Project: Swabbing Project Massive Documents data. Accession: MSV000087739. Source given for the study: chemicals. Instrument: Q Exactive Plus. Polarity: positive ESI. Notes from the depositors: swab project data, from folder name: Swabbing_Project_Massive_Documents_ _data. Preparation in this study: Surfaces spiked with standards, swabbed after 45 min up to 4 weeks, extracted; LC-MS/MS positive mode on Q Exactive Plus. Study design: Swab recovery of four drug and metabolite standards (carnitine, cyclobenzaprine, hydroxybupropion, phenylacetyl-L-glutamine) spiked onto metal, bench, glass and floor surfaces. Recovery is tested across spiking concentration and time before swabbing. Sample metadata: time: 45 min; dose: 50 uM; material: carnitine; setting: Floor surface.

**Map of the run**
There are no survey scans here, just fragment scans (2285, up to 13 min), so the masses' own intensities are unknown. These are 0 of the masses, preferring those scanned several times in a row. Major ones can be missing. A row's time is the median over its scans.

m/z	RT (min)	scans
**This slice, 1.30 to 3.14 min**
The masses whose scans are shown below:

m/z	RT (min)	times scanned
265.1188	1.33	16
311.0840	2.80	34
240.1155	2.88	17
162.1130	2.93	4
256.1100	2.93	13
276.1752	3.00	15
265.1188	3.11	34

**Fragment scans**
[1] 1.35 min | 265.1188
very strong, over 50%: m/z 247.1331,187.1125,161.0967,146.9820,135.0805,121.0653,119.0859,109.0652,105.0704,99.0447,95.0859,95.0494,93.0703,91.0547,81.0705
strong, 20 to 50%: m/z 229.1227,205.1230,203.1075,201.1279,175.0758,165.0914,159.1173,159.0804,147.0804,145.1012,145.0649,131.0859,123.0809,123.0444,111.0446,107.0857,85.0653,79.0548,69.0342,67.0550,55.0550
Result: Ion formula probably C13H17N2O4+.
Peak formulas, by exact mass: 175.0758: C11H11O2+ (C2H6N2O2 lost) | 165.0914: C10H13O2+ | 161.0967: C11H13O+ | 159.1173: C12H15+ | 159.0804: C11H11O+ | 147.0804: C10H11O+ | 145.1012: C11H13+ | 145.0649: C10H9O+ | 135.0805: C9H11O+ | 131.0859: C10H11+ | 123.0809: C8H11O+ | 123.0444: C7H7O2+ | 121.0653: C8H9O+ | 119.0859: C9H11+ | 111.0446: C6H7O2+ | 109.0652: C7H9O+ | 107.0857: C8H11+ | 105.0704: C8H9+ | 99.0447: C5H7O2+ | 95.0859: C7H11+ | 95.0494: C6H7O+ | 93.0703: C7H9+ | 91.0547: C7H7+ | 85.0653: C5H9O+ | 81.0705: C6H9+ | 79.0548: C6H7+ | 69.0342: C4H5O+ | 67.0550: C5H7+ | 55.0550: C4H7+

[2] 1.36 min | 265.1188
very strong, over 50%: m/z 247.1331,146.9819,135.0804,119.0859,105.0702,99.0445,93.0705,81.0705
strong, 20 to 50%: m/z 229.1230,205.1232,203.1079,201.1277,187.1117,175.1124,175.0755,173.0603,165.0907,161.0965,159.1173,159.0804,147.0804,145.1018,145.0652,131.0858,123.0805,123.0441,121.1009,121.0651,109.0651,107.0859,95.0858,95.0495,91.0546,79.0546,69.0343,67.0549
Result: Ion formula probably C13H17N2O4+.
Peak formulas, by exact mass: 175.1124: C12H15O+ (CH2N2O3 lost) | 175.0755: C11H11O2+ (C2H6N2O2 lost) | 173.0603: C11H9O2+ (C2H8N2O2 lost) | 165.0907: C10H13O2+ | 161.0965: C11H13O+ | 159.1173: C12H15+ | 159.0804: C11H11O+ | 147.0804: C10H11O+ | 145.1018: C11H13+ | 145.0652: C10H9O+ | 135.0804: C9H11O+ | 131.0858: C10H11+ | 123.0805: C8H11O+ | 123.0441: C7H7O2+ | 121.0651: C8H9O+ | 119.0859: C9H11+ | 109.0651: C7H9O+ | 107.0859: C8H11+ | 105.0702: C8H9+ | 99.0445: C5H7O2+ | 95.0858: C7H11+ | 95.0495: C6H7O+ | 93.0705: C7H9+ | 91.0546: C7H7+ | 81.0705: C6H9+ | 79.0546: C6H7+ | 69.0343: C4H5O+ | 67.0549: C5H7+

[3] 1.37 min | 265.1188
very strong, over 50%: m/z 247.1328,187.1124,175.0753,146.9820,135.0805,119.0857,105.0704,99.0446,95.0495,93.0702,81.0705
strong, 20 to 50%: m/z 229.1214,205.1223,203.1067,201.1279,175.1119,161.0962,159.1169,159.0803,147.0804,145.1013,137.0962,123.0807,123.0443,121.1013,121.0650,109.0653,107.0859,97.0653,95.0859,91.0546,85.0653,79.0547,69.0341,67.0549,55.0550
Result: Ion formula probably C13H17N2O4+. This scan alone may not settle the call.
Chance of each structure for C13H16N2O4 [M+H]+: Phenylacetylglutamine, NC(=O)CCC(NC(=O)Cc1ccccc1)C(=O)O, p=17% | none of these, p=83%
Peak formulas, by exact mass: 175.1119: C12H15O+ (CH2N2O3 lost) | 175.0753: C11H11O2+ (C2H6N2O2 lost) | 161.0962: C11H13O+ | 159.1169: C12H15+ | 159.0803: C11H11O+ | 147.0804: C10H11O+ | 145.1013: C11H13+ | 137.0962: C9H13O+ | 135.0805: C9H11O+ | 123.0807: C8H11O+ | 123.0443: C7H7O2+ | 121.0650: C8H9O+ | 119.0857: C9H11+ | 109.0653: C7H9O+ | 107.0859: C8H11+ | 105.0704: C8H9+ | 99.0446: C5H7O2+ | 97.0653: C6H9O+ | 95.0859: C7H11+ | 95.0495: C6H7O+ | 93.0702: C7H9+ | 91.0546: C7H7+ | 85.0653: C5H9O+ | 81.0705: C6H9+ | 79.0547: C6H7+ | 69.0341: C4H5O+ | 67.0549: C5H7+ | 55.0550: C4H7+

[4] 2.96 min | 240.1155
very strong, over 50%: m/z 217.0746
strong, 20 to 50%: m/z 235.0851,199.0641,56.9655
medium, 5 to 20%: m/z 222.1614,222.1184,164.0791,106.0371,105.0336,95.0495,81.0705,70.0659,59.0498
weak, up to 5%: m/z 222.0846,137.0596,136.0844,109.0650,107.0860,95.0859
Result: Low-mass fragments fit 81.0705 C6H9+, 70.0659 C4H8N+, 59.0498 C3H7O+.

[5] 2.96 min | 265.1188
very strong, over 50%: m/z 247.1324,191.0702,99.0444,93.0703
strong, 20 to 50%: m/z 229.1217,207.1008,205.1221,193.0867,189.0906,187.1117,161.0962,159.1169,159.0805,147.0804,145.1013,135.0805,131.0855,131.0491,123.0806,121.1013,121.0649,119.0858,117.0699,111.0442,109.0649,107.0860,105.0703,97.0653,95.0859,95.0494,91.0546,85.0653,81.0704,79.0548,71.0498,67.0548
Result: Likely Phenylacetylglutamine, NC(=O)CCC(NC(=O)Cc1ccccc1)C(=O)O (C13H16N2O4, [M+H]+). This scan alone may not settle the call.
Chance of each structure for C13H16N2O4 [M+H]+: Phenylacetylglutamine, NC(=O)CCC(NC(=O)Cc1ccccc1)C(=O)O, p=75% | none of these, p=25%
Peak formulas, by exact mass: 207.1008: C12H15O3+ (CH2N2O lost) | 193.0867: C11H13O3+ (C2H4N2O lost) | 191.0702: C11H11O3+ (C2H6N2O lost) | 189.0906: C12H13O2+ (CH4N2O2 lost) | 161.0962: C11H13O+ | 159.1169: C12H15+ | 159.0805: C11H11O+ | 147.0804: C10H11O+ | 145.1013: C11H13+ | 135.0805: C9H11O+ | 131.0855: C10H11+ | 131.0491: C9H7O+ | 123.0806: C8H11O+ | 121.0649: C8H9O+ (*C(=O)Cc1ccccc1) | 119.0858: C9H11+ | 117.0699: C9H9+ | 111.0442: C6H7O2+ | 109.0649: C7H9O+ | 107.0860: C8H11+ | 105.0703: C8H9+ | 99.0444: C5H7O2+ | 97.0653: C6H9O+ | 95.0859: C7H11+ | 95.0494: C6H7O+ | 93.0703: C7H9+ (*Cc1ccccc1) | 91.0546: C7H7+ benzyl/tropylium | 85.0653: C5H9O+ | 81.0704: C6H9+ | 79.0548: C6H7+ (*c1ccccc1) | 71.0498: C4H7O+ | 67.0548: C5H7+

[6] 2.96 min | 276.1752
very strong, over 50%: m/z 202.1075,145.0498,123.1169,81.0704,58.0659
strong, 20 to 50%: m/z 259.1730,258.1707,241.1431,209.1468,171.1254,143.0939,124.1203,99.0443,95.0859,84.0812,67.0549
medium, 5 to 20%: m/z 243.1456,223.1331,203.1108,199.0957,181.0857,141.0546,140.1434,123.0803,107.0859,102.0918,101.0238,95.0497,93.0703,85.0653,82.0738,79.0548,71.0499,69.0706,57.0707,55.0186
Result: Low-mass fragments fit 140.1434 C9H18N+, 123.1169 C9H15+, 95.0859 C7H11+, 93.0703 C7H9+, 85.0653 C5H9O+, 84.0812 C5H10N+, 81.0704 C6H9+, 79.0548 C6H7+, 71.0499 C4H7O+, 69.0706 C5H9+, 67.0549 C5H7+, 58.0659 C3H8N+, 57.0707 C4H9+, 55.0186 C3H3O+.

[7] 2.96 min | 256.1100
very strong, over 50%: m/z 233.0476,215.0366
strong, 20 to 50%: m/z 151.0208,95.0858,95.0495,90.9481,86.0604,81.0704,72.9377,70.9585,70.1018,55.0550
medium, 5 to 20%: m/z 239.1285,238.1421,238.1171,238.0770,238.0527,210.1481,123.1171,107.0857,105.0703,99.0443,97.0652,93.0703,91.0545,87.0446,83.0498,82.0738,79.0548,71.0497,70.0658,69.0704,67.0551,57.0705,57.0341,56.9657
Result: Likely iron adduct ion: FeC10H25O2Na+.

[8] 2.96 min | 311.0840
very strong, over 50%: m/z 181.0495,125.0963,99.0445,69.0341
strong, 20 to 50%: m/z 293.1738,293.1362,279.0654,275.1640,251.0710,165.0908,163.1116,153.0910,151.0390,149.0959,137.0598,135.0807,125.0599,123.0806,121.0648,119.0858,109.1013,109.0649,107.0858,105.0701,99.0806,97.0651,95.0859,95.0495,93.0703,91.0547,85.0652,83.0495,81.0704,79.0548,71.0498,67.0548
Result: Ranked ion formulas (unconfirmed): C18H16O3P+, score 0.39. Low-mass fragments fit 119.0858 C9H11+, 109.1013 C8H13+, 107.0858 C8H11+, 105.0701 C8H9+, 95.0859 C7H11+, 93.0703 C7H9+, 91.0547 C7H7+, 81.0704 C6H9+, 79.0548 C6H7+, 71.0498 C4H7O+, 69.0341 C4H5O+, 67.0548 C5H7+.

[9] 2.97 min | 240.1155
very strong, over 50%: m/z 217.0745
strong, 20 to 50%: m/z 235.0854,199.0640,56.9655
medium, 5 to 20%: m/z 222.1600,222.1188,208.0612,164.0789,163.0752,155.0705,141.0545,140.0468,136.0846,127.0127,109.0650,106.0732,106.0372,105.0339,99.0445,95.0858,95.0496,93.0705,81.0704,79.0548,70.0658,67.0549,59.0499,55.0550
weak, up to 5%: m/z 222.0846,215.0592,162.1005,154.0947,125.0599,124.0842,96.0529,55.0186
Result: Low-mass fragments fit 95.0858 C7H11+, 93.0705 C7H9+, 81.0704 C6H9+, 79.0548 C6H7+, 70.0658 C4H8N+, 67.0549 C5H7+, 59.0499 C3H7O+, 55.0550 C4H7+.

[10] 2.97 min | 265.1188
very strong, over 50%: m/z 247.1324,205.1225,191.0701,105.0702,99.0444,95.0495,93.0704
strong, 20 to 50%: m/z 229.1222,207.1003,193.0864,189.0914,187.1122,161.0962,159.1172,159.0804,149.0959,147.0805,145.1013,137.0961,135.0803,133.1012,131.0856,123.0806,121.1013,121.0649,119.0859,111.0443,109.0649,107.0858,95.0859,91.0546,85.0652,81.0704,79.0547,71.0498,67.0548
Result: Likely Phenylacetylglutamine, NC(=O)CCC(NC(=O)Cc1ccccc1)C(=O)O (C13H16N2O4, [M+H]+). Class: Carboxylic acids and derivatives. This scan alone may not settle the call.
Chance of each structure for C13H16N2O4 [M+H]+: Phenylacetylglutamine, NC(=O)CCC(NC(=O)Cc1ccccc1)C(=O)O, p=75% | none of these, p=25%
Peak formulas, by exact mass: 207.1003: C12H15O3+ (CH2N2O lost) | 193.0864: C11H13O3+ (C2H4N2O lost) | 191.0701: C11H11O3+ (C2H6N2O lost) | 189.0914: C12H13O2+ (CH4N2O2 lost) | 161.0962: C11H13O+ | 159.1172: C12H15+ | 159.0804: C11H11O+ | 149.0959: C10H13O+ | 147.0805: C10H11O+ | 145.1013: C11H13+ | 137.0961: C9H13O+ | 135.0803: C9H11O+ | 133.1012: C10H13+ | 131.0856: C10H11+ | 123.0806: C8H11O+ | 121.0649: C8H9O+ (*C(=O)Cc1ccccc1) | 119.0859: C9H11+ | 111.0443: C6H7O2+ | 109.0649: C7H9O+ | 107.0858: C8H11+ | 105.0702: C8H9+ | 99.0444: C5H7O2+ | 95.0859: C7H11+ | 95.0495: C6H7O+ | 93.0704: C7H9+ (*Cc1ccccc1) | 91.0546: C7H7+ benzyl/tropylium | 85.0652: C5H9O+ | 81.0704: C6H9+ | 79.0547: C6H7+ (*c1ccccc1) | 71.0498: C4H7O+ | 67.0548: C5H7+

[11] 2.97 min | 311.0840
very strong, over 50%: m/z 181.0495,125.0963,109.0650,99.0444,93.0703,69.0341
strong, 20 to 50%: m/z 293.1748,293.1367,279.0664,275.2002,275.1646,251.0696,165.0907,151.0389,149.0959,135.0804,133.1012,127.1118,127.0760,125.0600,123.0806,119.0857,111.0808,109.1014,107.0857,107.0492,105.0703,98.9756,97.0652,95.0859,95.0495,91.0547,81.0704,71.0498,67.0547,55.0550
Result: Ranked ion formulas (unconfirmed): C18H16O3P+, score 0.39. Low-mass fragments fit 127.0760 C7H11O2+, 119.0857 C9H11+, 109.1014 C8H13+, 107.0857 C8H11+, 105.0703 C8H9+, 95.0859 C7H11+, 93.0703 C7H9+, 91.0547 C7H7+, 81.0704 C6H9+, 71.0498 C4H7O+, 69.0341 C4H5O+, 67.0547 C5H7+, 55.0550 C4H7+.

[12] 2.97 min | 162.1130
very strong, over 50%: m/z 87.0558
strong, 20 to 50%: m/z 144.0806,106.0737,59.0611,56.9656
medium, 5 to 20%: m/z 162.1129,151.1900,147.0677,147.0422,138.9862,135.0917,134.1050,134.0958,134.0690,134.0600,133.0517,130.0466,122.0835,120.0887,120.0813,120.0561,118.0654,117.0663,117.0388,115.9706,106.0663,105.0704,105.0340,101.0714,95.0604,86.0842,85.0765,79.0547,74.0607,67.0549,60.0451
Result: Ion formula probably C7H16NO3+. Some main peaks are unassigned, so the spectrum may be mixed.

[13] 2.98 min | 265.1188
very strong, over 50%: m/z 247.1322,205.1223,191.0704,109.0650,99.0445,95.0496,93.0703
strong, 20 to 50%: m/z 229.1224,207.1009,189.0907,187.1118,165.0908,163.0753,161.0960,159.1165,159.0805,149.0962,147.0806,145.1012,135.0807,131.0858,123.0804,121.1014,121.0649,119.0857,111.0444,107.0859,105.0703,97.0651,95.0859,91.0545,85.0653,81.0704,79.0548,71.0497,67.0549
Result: Likely Phenylacetylglutamine, NC(=O)CCC(NC(=O)Cc1ccccc1)C(=O)O (C13H16N2O4, [M+H]+). This scan alone may not settle the call.
Chance of each structure for C13H16N2O4 [M+H]+: Phenylacetylglutamine, NC(=O)CCC(NC(=O)Cc1ccccc1)C(=O)O, p=75% | none of these, p=25%
Peak formulas, by exact mass: 207.1009: C12H15O3+ (CH2N2O lost) | 191.0704: C11H11O3+ (C2H6N2O lost) | 189.0907: C12H13O2+ (CH4N2O2 lost) | 165.0908: C10H13O2+ | 163.0753: C10H11O2+ | 161.0960: C11H13O+ | 159.1165: C12H15+ | 159.0805: C11H11O+ | 149.0962: C10H13O+ | 147.0806: C10H11O+ | 145.1012: C11H13+ | 135.0807: C9H11O+ | 131.0858: C10H11+ | 123.0804: C8H11O+ | 121.0649: C8H9O+ (*C(=O)Cc1ccccc1) | 119.0857: C9H11+ | 111.0444: C6H7O2+ | 109.0650: C7H9O+ | 107.0859: C8H11+ | 105.0703: C8H9+ | 99.0445: C5H7O2+ | 97.0651: C6H9O+ | 95.0859: C7H11+ | 95.0496: C6H7O+ | 93.0703: C7H9+ (*Cc1ccccc1) | 91.0545: C7H7+ benzyl/tropylium | 85.0653: C5H9O+ | 81.0704: C6H9+ | 79.0548: C6H7+ (*c1ccccc1) | 71.0497: C4H7O+ | 67.0549: C5H7+

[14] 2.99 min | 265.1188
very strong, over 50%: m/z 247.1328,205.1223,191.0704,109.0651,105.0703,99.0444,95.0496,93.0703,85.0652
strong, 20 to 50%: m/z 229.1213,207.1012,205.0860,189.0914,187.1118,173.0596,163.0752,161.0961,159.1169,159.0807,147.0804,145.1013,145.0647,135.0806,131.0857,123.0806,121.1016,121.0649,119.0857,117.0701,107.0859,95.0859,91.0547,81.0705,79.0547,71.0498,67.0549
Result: Likely Phenylacetylglutamine, NC(=O)CCC(NC(=O)Cc1ccccc1)C(=O)O (C13H16N2O4, [M+H]+). Class: Carboxylic acids and derivatives. This scan alone may not settle the call.
Chance of each structure for C13H16N2O4 [M+H]+: Phenylacetylglutamine, NC(=O)CCC(NC(=O)Cc1ccccc1)C(=O)O, p=75% | none of these, p=25%
Peak formulas, by exact mass: 207.1012: C12H15O3+ (CH2N2O lost) | 205.0860: C12H13O3+ (CH4N2O lost) | 191.0704: C11H11O3+ (C2H6N2O lost) | 189.0914: C12H13O2+ (CH4N2O2 lost) | 173.0596: C11H9O2+ (C2H8N2O2 lost) | 163.0752: C10H11O2+ | 161.0961: C11H13O+ | 159.1169: C12H15+ | 159.0807: C11H11O+ | 147.0804: C10H11O+ | 145.1013: C11H13+ | 145.0647: C10H9O+ | 135.0806: C9H11O+ | 131.0857: C10H11+ | 123.0806: C8H11O+ | 121.0649: C8H9O+ (*C(=O)Cc1ccccc1) | 119.0857: C9H11+ | 117.0701: C9H9+ | 109.0651: C7H9O+ | 107.0859: C8H11+ | 105.0703: C8H9+ | 99.0444: C5H7O2+ | 95.0859: C7H11+ | 95.0496: C6H7O+ | 93.0703: C7H9+ (*Cc1ccccc1) | 91.0547: C7H7+ benzyl/tropylium | 85.0652: C5H9O+ | 81.0705: C6H9+ | 79.0547: C6H7+ (*c1ccccc1) | 71.0498: C4H7O+ | 67.0549: C5H7+

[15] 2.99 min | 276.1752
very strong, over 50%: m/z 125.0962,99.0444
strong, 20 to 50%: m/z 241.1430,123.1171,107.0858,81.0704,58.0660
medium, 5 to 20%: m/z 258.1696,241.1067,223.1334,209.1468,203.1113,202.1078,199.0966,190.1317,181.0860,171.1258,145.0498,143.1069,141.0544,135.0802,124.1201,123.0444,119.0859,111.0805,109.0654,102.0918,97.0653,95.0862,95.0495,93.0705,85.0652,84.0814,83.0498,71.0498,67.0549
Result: Low-mass fragments fit 123.1171 C9H15+, 119.0859 C9H11+, 95.0862 C7H11+, 93.0705 C7H9+, 84.0814 C5H10N+, 83.0498 C5H7O+, 81.0704 C6H9+, 71.0498 C4H7O+, 67.0549 C5H7+, 58.0660 C3H8N+.

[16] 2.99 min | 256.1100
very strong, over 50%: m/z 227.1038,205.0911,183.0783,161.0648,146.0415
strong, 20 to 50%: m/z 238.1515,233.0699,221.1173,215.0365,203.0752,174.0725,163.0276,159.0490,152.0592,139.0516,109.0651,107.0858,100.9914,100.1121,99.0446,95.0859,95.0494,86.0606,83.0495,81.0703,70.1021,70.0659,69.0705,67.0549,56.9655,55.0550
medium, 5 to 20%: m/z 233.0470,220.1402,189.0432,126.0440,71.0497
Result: Low-mass fragments fit 107.0858 C8H11+, 100.1121 C6H14N+, 95.0859 C7H11+, 86.0606 C4H8NO+, 81.0703 C6H9+, 71.0497 C4H7O+, 70.0659 C4H8N+, 69.0705 C5H9+, 67.0549 C5H7+, 55.0550 C4H7+.

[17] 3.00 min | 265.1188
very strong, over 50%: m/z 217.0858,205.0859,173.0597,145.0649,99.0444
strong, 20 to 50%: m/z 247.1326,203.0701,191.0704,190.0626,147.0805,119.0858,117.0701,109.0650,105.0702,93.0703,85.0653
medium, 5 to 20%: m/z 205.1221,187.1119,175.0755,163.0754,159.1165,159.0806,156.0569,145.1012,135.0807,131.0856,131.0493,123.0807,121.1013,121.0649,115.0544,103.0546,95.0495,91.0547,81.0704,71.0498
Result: Ion formula probably C13H17N2O4+.
Peak formulas, by exact mass: 205.0859: C12H13O3+ (CH4N2O lost) | 203.0701: C12H11O3+ (CH6N2O lost) | 191.0704: C11H11O3+ (C2H6N2O lost) | 190.0626: C11H10O3+• | 175.0755: C11H11O2+ (C2H6N2O2 lost) | 173.0597: C11H9O2+ (C2H8N2O2 lost) | 163.0754: C10H11O2+ | 159.1165: C12H15+ | 159.0806: C11H11O+ | 156.0569: C11H8O+• | 147.0805: C10H11O+ | 145.1012: C11H13+ | 145.0649: C10H9O+ | 135.0807: C9H11O+ | 131.0856: C10H11+ | 131.0493: C9H7O+ | 123.0807: C8H11O+ | 121.0649: C8H9O+ | 119.0858: C9H11+ | 117.0701: C9H9+ | 115.0544: C9H7+ | 109.0650: C7H9O+ | 105.0702: C8H9+ | 103.0546: C8H7+ | 99.0444: C5H7O2+ | 95.0495: C6H7O+ | 93.0703: C7H9+ | 91.0547: C7H7+ | 85.0653: C5H9O+ | 81.0704: C6H9+ | 71.0498: C4H7O+

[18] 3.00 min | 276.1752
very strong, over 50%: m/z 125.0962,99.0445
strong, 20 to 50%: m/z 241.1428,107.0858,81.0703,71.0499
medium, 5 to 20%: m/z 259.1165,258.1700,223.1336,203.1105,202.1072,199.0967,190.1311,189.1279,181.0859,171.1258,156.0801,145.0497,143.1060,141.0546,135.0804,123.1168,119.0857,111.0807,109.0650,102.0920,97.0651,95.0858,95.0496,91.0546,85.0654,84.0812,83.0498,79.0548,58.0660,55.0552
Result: Low-mass fragments fit 123.1168 C9H15+, 119.0857 C9H11+, 102.0920 C5H12NO+, 95.0858 C7H11+, 91.0546 C7H7+, 85.0654 C5H9O+, 84.0812 C5H10N+, 83.0498 C5H7O+, 81.0703 C6H9+, 79.0548 C6H7+, 71.0499 C4H7O+, 58.0660 C3H8N+, 55.0552 C4H7+.

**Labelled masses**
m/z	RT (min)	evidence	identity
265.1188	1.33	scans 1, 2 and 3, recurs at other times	tentatively C13H17N2O4+ (perhaps background, or a peak's tail)
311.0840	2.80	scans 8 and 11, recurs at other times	unassigned (perhaps background, or a peak's tail)
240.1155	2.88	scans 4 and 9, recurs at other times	unassigned (perhaps background, or a peak's tail)
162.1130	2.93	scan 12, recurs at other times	tentatively C7H16NO3+ (the spectrum may be mixed) (perhaps background, or a peak's tail)
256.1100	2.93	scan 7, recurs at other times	probably an iron adduct ion (perhaps background, or a peak's tail)
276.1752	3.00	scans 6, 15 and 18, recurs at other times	unassigned (perhaps background, or a peak's tail)
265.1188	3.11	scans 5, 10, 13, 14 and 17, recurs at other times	likely Phenylacetylglutamine, C13H16N2O4 [M+H]+ (perhaps background, or a peak's tail)